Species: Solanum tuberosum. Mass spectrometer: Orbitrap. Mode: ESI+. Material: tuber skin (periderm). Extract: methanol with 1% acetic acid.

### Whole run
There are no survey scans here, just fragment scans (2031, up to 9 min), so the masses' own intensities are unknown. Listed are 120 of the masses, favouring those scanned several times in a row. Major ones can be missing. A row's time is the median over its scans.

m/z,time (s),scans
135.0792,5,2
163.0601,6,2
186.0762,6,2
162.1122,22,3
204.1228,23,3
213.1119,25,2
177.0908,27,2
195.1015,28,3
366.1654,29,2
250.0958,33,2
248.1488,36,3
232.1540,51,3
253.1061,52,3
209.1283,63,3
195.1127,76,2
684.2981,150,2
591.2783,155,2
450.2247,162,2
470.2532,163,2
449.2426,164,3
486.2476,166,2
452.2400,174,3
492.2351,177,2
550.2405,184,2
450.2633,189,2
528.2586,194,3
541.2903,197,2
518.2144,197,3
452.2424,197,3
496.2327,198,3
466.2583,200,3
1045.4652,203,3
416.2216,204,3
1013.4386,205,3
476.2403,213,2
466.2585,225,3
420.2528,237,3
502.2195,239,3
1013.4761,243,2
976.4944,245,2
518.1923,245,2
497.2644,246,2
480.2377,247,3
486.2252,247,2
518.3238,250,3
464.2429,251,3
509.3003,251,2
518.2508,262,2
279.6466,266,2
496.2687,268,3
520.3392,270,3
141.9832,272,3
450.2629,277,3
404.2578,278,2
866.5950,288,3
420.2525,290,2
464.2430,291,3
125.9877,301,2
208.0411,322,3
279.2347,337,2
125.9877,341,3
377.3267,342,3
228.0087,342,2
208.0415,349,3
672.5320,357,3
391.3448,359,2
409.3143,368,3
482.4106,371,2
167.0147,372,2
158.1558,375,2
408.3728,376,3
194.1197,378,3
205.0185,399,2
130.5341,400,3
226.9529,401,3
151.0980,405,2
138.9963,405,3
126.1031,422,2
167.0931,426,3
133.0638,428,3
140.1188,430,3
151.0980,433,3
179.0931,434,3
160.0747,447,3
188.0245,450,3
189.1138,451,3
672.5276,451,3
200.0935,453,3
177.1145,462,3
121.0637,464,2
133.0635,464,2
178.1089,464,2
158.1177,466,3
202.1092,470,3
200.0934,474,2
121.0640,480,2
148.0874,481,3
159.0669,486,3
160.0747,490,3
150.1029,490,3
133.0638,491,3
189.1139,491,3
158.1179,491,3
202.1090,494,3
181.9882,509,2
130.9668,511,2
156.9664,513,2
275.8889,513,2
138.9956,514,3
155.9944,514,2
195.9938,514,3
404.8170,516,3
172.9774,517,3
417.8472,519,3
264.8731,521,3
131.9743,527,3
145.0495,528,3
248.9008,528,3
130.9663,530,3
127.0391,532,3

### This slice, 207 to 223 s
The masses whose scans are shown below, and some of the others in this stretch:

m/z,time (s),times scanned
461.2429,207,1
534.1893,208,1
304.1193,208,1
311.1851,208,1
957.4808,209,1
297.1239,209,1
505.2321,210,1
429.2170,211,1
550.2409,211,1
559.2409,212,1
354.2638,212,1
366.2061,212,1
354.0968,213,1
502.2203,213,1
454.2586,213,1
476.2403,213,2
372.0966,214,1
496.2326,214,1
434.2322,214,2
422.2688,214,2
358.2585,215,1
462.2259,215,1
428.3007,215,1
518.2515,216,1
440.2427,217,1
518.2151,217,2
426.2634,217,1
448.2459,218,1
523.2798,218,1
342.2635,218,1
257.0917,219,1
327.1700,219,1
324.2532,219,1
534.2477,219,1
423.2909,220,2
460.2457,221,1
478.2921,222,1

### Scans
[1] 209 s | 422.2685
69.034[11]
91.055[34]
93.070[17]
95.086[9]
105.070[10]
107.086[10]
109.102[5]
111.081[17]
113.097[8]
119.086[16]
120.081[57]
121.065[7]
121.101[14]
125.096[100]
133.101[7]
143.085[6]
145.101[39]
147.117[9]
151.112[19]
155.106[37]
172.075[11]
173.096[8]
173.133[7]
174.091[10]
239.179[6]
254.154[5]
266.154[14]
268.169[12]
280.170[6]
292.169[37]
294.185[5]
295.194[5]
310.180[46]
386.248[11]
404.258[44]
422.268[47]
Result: Composition C27H36NO3+; not identified further. Confidence 0.96.
Peak formulas, by exact mass:
  69.034 = C4H5O+
  91.055 = C7H7+
  93.070 = C7H9+
  95.086 = C7H11+
  105.070 = C8H9+
  107.086 = C8H11+
  109.102 = C8H13+
  111.081 = C7H11O+
  113.097 = C7H13O+
  119.086 = C9H11+
  120.081 = C8H10N+
  121.065 = C8H9O+
  121.101 = C9H13+
  125.096 = C8H13O+
  133.101 = C10H13+
  143.085 = C11H11+
  145.101 = C11H13+
  147.117 = C11H15+
  151.112 = C10H15O+
  155.106 = C9H15O2+
  172.075 = C11H10NO+
  173.096 = C12H13O+
  173.133 = C13H17+
  174.091 = C11H12NO+
  239.179 = C18H23+
  254.154 = C17H20NO+
  266.154 = C18H20NO+
  268.169 = C18H22NO+
  280.170 = C19H22NO+
  292.169 = C20H22NO+
  294.185 = C20H24NO+
  310.180 = C20H24NO2+
  386.248 = C27H32NO+
  404.258 = C27H34NO2+
  422.268 = precursor

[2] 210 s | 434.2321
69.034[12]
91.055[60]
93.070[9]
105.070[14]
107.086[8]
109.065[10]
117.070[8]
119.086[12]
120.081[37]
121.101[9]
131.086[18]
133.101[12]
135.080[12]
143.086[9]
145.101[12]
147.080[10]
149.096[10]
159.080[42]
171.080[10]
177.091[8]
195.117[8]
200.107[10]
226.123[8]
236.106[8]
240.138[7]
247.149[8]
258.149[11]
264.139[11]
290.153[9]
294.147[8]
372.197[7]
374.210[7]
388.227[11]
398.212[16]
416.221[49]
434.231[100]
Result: Composition C27H32NO4+; not identified further. Confidence 0.98.
Chance of each structure for C27H31NO4 [M+H]+:
  Asperchalasin F, CC1=CC(=O)OC1C(C)CC=CC1=C2C(=O)NC(Cc3ccccc3)C2C(C)C(C)C1=O (0.22)
  something else (0.78)
Peak formulas, by exact mass:
  69.034 = C4H5O+
  91.055 = C7H7+
  93.070 = C7H9+
  105.070 = C8H9+
  107.086 = C8H11+
  109.065 = C7H9O+
  117.070 = C9H9+
  119.086 = C9H11+
  120.081 = C8H10N+
  121.101 = C9H13+
  131.086 = C10H11+
  133.101 = C10H13+
  135.080 = C9H11O+
  143.086 = C11H11+
  145.101 = C11H13+
  147.080 = C10H11O+
  149.096 = C10H13O+
  159.080 = C11H11O+
  171.080 = C12H11O+
  177.091 = C11H13O2+
  195.117 = C15H15+
  200.107 = C13H14NO+
  226.123 = C15H16NO+
  240.138 = C16H18NO+
  247.149 = C19H19+
  258.149 = C16H20NO2+
  264.139 = C18H18NO+
  290.153 = C17H22O4+•
  372.197 = C25H26NO2+
  388.227 = C26H30NO2+
  398.212 = C27H28NO2+
  434.231 = precursor

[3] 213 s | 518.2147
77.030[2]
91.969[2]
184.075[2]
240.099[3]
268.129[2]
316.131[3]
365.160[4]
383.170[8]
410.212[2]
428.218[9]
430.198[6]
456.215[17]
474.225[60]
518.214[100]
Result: Composition C28H33NNaO7+; not identified further. Confidence 1.00.
Peak formulas, by exact mass:
  240.099 = C13H15NNaO2+
  316.131 = C19H19NNaO2+
  365.160 = C19H25O7+
  383.170 = C20H26NNaO5+•
  456.215 = C27H31NNaO4+
  474.225 = C27H33NNaO5+
  518.214 = precursor

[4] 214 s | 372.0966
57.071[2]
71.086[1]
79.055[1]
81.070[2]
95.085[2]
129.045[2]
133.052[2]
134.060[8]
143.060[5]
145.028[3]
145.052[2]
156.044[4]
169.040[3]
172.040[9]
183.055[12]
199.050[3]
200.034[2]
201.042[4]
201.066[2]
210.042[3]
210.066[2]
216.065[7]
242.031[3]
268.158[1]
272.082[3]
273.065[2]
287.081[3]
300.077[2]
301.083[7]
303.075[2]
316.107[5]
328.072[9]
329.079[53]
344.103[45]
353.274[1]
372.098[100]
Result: Ion C21H14N3O4+, likely [M+H]+ of C21H13N3O4; structure open. Confidence 0.95.
Peak formulas, by exact mass:
  143.060 = C9H7N2+
  145.028 = C9H5O2+
  156.044 = C10H6NO+
  172.040 = C10H6NO2+
  183.055 = C11H7N2O+
  199.050 = C11H7N2O2+
  200.034 = C11H6NO3+
  210.066 = C12H8N3O+
  272.082 = C17H10N3O+
  300.077 = C18H10N3O2+
  328.072 = C19H10N3O3+
  329.079 = C19H11N3O3+•
  344.103 = C20H14N3O3+
  372.098 = precursor

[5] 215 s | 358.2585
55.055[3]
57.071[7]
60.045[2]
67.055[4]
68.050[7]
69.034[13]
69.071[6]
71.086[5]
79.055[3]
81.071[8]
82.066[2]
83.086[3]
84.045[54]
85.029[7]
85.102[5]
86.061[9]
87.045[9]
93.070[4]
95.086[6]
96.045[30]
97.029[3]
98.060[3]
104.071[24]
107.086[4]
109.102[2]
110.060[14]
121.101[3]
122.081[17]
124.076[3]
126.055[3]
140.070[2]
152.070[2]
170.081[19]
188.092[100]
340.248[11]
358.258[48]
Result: Composition C19H36NO5+; not identified further. Confidence 0.97.
Peak formulas, by exact mass:
  57.071 = C4H9+
  68.050 = C4H6N+
  69.034 = C4H5O+
  69.071 = C5H9+
  71.086 = C5H11+
  81.071 = C6H9+
  84.045 = C4H6NO+
  85.029 = C4H5O2+
  85.102 = C6H13+
  86.061 = C4H8NO+
  87.045 = C4H7O2+
  93.070 = C7H9+
  95.086 = C7H11+
  96.045 = C5H6NO+
  104.071 = C4H10NO2+
  110.060 = C6H8NO+
  122.081 = C4H12NO3+
  170.081 = C8H12NO3+
  188.092 = C8H14NO4+
  340.248 = C19H34NO4+
  358.258 = precursor

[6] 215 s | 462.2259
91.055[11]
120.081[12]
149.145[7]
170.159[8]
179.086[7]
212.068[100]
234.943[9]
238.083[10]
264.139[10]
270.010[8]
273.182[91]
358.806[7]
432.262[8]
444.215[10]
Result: Fragments with one fitting formula: 120.081 C8H10N+, 91.055 C7H7+.

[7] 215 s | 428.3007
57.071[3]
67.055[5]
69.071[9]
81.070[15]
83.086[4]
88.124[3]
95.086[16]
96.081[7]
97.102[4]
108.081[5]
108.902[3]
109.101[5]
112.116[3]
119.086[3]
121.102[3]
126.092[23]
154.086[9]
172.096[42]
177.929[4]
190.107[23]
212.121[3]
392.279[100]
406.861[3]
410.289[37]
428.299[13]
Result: Composition C23H42NO6+; not identified further. Confidence 0.99.
Peak formulas, by exact mass:
  67.055 = C5H7+
  69.071 = C5H9+
  81.070 = C6H9+
  83.086 = C6H11+
  95.086 = C7H11+
  96.081 = C6H10N+
  97.102 = C7H13+
  108.081 = C7H10N+
  109.101 = C8H13+
  126.092 = C7H12NO+
  154.086 = C8H12NO2+
  172.096 = C8H14NO3+
  190.107 = C8H16NO4+
  392.279 = C23H38NO4+
  428.299 = precursor

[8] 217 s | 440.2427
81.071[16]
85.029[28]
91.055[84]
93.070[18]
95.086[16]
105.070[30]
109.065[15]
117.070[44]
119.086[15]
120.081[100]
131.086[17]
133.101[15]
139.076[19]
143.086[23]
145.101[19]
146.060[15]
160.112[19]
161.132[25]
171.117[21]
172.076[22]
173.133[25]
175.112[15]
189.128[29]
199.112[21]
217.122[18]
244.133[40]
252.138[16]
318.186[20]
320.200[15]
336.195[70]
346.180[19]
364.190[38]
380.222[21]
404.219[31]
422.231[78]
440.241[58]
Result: Mass differences fit C2H4O2 to 380.222. Fragments with one fitting formula: 173.133 C13H17+, 171.117 C13H15+, 161.132 C12H17+, 160.112 C11H14N+, 145.101 C11H13+, 143.086 C11H11+, 133.101 C10H13+, 131.086 C10H11+, 120.081 C8H10N+, 119.086 C9H11+, 117.070 C9H9+, 109.065 C7H9O+, 105.070 C8H9+, 95.086 C7H11+, 93.070 C7H9+, 91.055 C7H7+, 85.029 C4H5O2+, 81.071 C6H9+. Possible markers: 120.081 (phenylalanine immonium), 91.055 (benzyl or tropylium).

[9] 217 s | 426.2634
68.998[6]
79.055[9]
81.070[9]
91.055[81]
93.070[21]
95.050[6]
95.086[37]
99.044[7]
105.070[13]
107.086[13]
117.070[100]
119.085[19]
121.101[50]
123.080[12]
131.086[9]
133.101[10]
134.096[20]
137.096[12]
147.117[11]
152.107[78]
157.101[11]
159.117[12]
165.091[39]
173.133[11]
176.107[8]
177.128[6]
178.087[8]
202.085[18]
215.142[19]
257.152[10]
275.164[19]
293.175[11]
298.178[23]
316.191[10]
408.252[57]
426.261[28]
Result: Composition C26H36NO4+; not identified further. Confidence 0.99.
Peak formulas, by exact mass:
  68.998 = C3HO2+
  79.055 = C6H7+
  81.070 = C6H9+
  91.055 = C7H7+
  93.070 = C7H9+
  95.050 = C6H7O+
  95.086 = C7H11+
  99.044 = C5H7O2+
  105.070 = C8H9+
  107.086 = C8H11+
  117.070 = C9H9+
  119.085 = C9H11+
  121.101 = C9H13+
  123.080 = C8H11O+
  131.086 = C10H11+
  133.101 = C10H13+
  134.096 = C9H12N+
  137.096 = C9H13O+
  147.117 = C11H15+
  152.107 = C9H14NO+
  157.101 = C12H13+
  159.117 = C12H15+
  165.091 = C10H13O2+
  173.133 = C13H17+
  176.107 = C11H14NO+
  177.128 = C12H17O+
  178.087 = C10H12NO2+
  275.164 = C17H23O3+
  293.175 = C17H25O4+
  316.191 = C19H26NO3+
  426.261 = precursor

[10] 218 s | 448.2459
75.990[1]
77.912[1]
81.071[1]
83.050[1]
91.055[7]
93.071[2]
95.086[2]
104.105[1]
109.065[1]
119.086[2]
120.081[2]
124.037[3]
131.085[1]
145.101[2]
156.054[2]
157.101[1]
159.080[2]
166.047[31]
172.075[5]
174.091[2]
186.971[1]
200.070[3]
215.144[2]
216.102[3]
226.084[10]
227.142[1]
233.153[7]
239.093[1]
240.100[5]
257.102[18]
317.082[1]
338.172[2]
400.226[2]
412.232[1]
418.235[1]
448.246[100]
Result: Fragments with one fitting formula: 145.101 C11H13+, 120.081 C8H10N+, 119.086 C9H11+, 95.086 C7H11+, 93.071 C7H9+, 91.055 C7H7+. Possible markers: 91.055 (benzyl or tropylium).

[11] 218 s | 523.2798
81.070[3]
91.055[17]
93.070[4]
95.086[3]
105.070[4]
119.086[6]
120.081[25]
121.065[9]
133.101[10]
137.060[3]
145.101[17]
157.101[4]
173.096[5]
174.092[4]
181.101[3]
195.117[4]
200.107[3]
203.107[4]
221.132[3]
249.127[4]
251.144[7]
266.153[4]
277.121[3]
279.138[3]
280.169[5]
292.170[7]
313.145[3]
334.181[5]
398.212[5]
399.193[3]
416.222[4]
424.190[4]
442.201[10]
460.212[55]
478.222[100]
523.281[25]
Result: Formula candidates: C30H39N2O6+ 0.63. Assuming C30H39N2O6+: assigned product ions: 478.222 C28H32NO6+, 460.212 C28H30NO5+, 442.201 C28H28NO4+, 416.222 C27H30NO3+, 398.212 C27H28NO2+, 334.181 C22H24NO2+, 292.170 C20H22NO+, 280.169 C19H22NO+, 251.144 C18H19O+, 203.107 C13H15O2+, 195.117 C15H15+, 174.092 C11H12NO+, 173.096 C12H13O+, 157.101 C12H13+, 145.101 C11H13+, 133.101 C10H13+, 121.065 C8H9O+, 120.081 C8H10N+, 119.086 C9H11+, 105.070 C8H9+, 91.055 C7H7+.

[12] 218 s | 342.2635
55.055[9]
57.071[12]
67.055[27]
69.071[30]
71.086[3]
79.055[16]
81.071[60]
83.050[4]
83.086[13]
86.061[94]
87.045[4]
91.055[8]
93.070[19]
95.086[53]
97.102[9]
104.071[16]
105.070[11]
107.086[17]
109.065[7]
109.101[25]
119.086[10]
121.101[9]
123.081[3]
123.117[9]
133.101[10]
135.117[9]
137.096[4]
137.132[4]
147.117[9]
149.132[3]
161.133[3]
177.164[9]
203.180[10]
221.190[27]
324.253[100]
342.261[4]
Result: Composition C19H36NO4+; not identified further. Another ion of the same compound would help confirm this. Confidence 0.91.
Peak formulas, by exact mass:
  55.055 = C4H7+
  57.071 = C4H9+
  67.055 = C5H7+
  69.071 = C5H9+
  79.055 = C6H7+
  81.071 = C6H9+
  83.050 = C5H7O+
  83.086 = C6H11+
  86.061 = C4H8NO+
  91.055 = C7H7+
  93.070 = C7H9+
  95.086 = C7H11+
  97.102 = C7H13+
  104.071 = C4H10NO2+
  105.070 = C8H9+
  107.086 = C8H11+
  109.065 = C7H9O+
  109.101 = C8H13+
  119.086 = C9H11+
  121.101 = C9H13+
  123.117 = C9H15+
  133.101 = C10H13+
  135.117 = C10H15+
  147.117 = C11H15+
  177.164 = C13H21+
  221.190 = C15H25O+
  324.253 = C19H34NO3+

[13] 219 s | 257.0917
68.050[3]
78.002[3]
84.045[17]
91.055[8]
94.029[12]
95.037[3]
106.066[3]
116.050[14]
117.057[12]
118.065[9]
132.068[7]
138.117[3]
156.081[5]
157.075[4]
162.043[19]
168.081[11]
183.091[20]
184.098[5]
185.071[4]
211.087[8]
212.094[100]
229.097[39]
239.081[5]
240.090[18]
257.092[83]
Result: Composition C14H13N2O3+; not identified further. Confidence 1.00.
Peak formulas, by exact mass:
  84.045 = C4H6NO+
  91.055 = C7H7+
  94.029 = C5H4NO+
  116.050 = C8H6N+
  117.057 = C8H7N+•
  118.065 = C8H8N+
  156.081 = C11H10N+
  162.043 = C8H6N2O2+•
  168.081 = C12H10N+
  183.091 = C12H11N2+
  211.087 = C13H11N2O+
  212.094 = C13H12N2O+•
  229.097 = C13H13N2O2+
  240.090 = C14H12N2O2+•
  257.092 = precursor

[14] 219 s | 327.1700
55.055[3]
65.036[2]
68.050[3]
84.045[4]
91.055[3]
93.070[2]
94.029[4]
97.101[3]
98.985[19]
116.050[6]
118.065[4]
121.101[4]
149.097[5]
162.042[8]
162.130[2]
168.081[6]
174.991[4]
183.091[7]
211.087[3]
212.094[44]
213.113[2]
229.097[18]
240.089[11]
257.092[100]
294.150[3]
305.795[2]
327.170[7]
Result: Ion C19H23N2O3+, likely [M+H]+ of C19H22N2O3; structure open. Confidence 0.79.
Peak formulas, by exact mass:
  84.045 = C4H6NO+
  116.050 = C8H6N+
  118.065 = C8H8N+
  149.097 = C10H13O+
  168.081 = C12H10N+
  183.091 = C12H11N2+
  212.094 = C13H12N2O+•
  229.097 = C13H13N2O2+
  240.089 = C14H12N2O2+•
  257.092 = C14H13N2O3+
  327.170 = precursor

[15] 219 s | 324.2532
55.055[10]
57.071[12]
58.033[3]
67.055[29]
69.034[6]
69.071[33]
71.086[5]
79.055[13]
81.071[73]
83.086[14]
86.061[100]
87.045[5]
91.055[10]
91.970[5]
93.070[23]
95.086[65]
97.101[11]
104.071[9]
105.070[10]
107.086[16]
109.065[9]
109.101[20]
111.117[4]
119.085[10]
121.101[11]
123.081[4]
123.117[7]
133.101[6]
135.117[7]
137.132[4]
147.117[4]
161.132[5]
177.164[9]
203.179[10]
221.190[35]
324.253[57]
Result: Composition C19H34NO3+; not identified further. Confidence 0.99.
Peak formulas, by exact mass:
  55.055 = C4H7+
  57.071 = C4H9+
  67.055 = C5H7+
  69.034 = C4H5O+
  69.071 = C5H9+
  71.086 = C5H11+
  79.055 = C6H7+
  81.071 = C6H9+
  83.086 = C6H11+
  86.061 = C4H8NO+
  87.045 = C4H7O2+
  91.055 = C7H7+
  93.070 = C7H9+
  95.086 = C7H11+
  97.101 = C7H13+
  104.071 = C4H10NO2+
  105.070 = C8H9+
  107.086 = C8H11+
  109.065 = C7H9O+
  109.101 = C8H13+
  119.085 = C9H11+
  121.101 = C9H13+
  123.081 = C8H11O+
  123.117 = C9H15+
  133.101 = C10H13+
  135.117 = C10H15+
  137.132 = C10H17+
  161.132 = C12H17+
  177.164 = C13H21+
  221.190 = C15H25O+
  324.253 = precursor

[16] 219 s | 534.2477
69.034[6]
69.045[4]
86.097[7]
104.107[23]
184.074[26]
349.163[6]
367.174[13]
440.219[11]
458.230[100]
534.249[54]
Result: Fragments with one fitting formula: 104.107 C5H14NO+, 86.097 C5H12N+, 69.034 C4H5O+. Possible markers: 104.107 (choline).

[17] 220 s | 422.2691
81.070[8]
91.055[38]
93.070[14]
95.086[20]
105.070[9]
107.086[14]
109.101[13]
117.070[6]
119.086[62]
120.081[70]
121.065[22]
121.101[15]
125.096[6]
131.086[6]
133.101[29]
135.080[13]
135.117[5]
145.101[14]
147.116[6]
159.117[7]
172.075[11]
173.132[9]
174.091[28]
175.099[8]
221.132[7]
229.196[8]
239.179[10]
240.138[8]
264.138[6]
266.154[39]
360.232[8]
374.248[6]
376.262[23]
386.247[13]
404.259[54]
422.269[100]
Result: Composition C27H36NO3+; not identified further. Confidence 1.00.
Peak formulas, by exact mass:
  81.070 = C6H9+
  91.055 = C7H7+
  93.070 = C7H9+
  95.086 = C7H11+
  105.070 = C8H9+
  107.086 = C8H11+
  109.101 = C8H13+
  117.070 = C9H9+
  119.086 = C9H11+
  120.081 = C8H10N+
  121.065 = C8H9O+
  121.101 = C9H13+
  125.096 = C8H13O+
  131.086 = C10H11+
  133.101 = C10H13+
  135.080 = C9H11O+
  135.117 = C10H15+
  145.101 = C11H13+
  147.116 = C11H15+
  159.117 = C12H15+
  172.075 = C11H10NO+
  174.091 = C11H12NO+
  175.099 = C11H13NO+•
  221.132 = C17H17+
  229.196 = C17H25+
  239.179 = C18H23+
  240.138 = C16H18NO+
  264.138 = C18H18NO+
  266.154 = C18H20NO+
  360.232 = C25H30NO+
  374.248 = C26H32NO+
  404.259 = C27H34NO2+
  422.269 = precursor

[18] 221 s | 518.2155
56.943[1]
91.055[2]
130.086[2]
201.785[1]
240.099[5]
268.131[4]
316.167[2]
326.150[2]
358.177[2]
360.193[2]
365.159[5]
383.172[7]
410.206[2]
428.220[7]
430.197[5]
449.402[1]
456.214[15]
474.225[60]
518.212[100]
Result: C28H33NO7, seen as [M+Na]+. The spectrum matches Cytochalasine, C(c1ccccc1)C1N=C(O)C23OC(=O)OC=CC(C)(O)C(=O)C(C)CC=CC2C2OC2(C)C(C)C13 (MSI level 2).
Peak formulas, by exact mass:
  268.131 = C15H19NNaO2+
  383.172 = C20H26NNaO5+•
  428.220 = C26H31NNaO3+
  474.225 = C27H33NNaO5+
  518.212 = precursor

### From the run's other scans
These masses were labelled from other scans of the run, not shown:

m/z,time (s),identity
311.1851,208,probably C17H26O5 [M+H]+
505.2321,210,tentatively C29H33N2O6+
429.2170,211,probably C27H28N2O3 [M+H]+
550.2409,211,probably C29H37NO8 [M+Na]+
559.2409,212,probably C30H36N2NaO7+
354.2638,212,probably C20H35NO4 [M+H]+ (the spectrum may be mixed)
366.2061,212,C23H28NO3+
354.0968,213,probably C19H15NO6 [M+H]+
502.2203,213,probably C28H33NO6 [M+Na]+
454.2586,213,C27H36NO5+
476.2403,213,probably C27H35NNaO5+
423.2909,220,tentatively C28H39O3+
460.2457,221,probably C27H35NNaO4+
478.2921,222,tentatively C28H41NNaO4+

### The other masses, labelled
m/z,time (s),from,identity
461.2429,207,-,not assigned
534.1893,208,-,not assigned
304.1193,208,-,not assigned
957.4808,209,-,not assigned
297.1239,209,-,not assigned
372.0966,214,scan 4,probably C21H13N3O4 [M+H]+
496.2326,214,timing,probably [M+H]+ of the molecule that gives 518.2151 (putatively Cytochalasine)
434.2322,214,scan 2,C27H32NO4+
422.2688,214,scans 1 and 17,C27H36NO3+
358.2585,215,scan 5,C19H36NO5+
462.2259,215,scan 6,not assigned
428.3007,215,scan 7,C23H42NO6+
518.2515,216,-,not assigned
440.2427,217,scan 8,not assigned
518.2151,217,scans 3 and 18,"putatively Cytochalasine, C28H33NO7 [M+Na]+"
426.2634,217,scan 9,C26H36NO4+
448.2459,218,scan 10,not assigned
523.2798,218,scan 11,not assigned
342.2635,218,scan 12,probably C19H36NO4+
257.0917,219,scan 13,C14H13N2O3+
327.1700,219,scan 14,probably C19H22N2O3 [M+H]+
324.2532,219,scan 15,C19H34NO3+
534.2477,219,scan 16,not assigned

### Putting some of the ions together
- At 217 s, 2 masses probably come from one molecule, putatively Cytochalasine (C28H33NO7): 518.2151 [M+Na]+ and 496.2326 [M+H]+.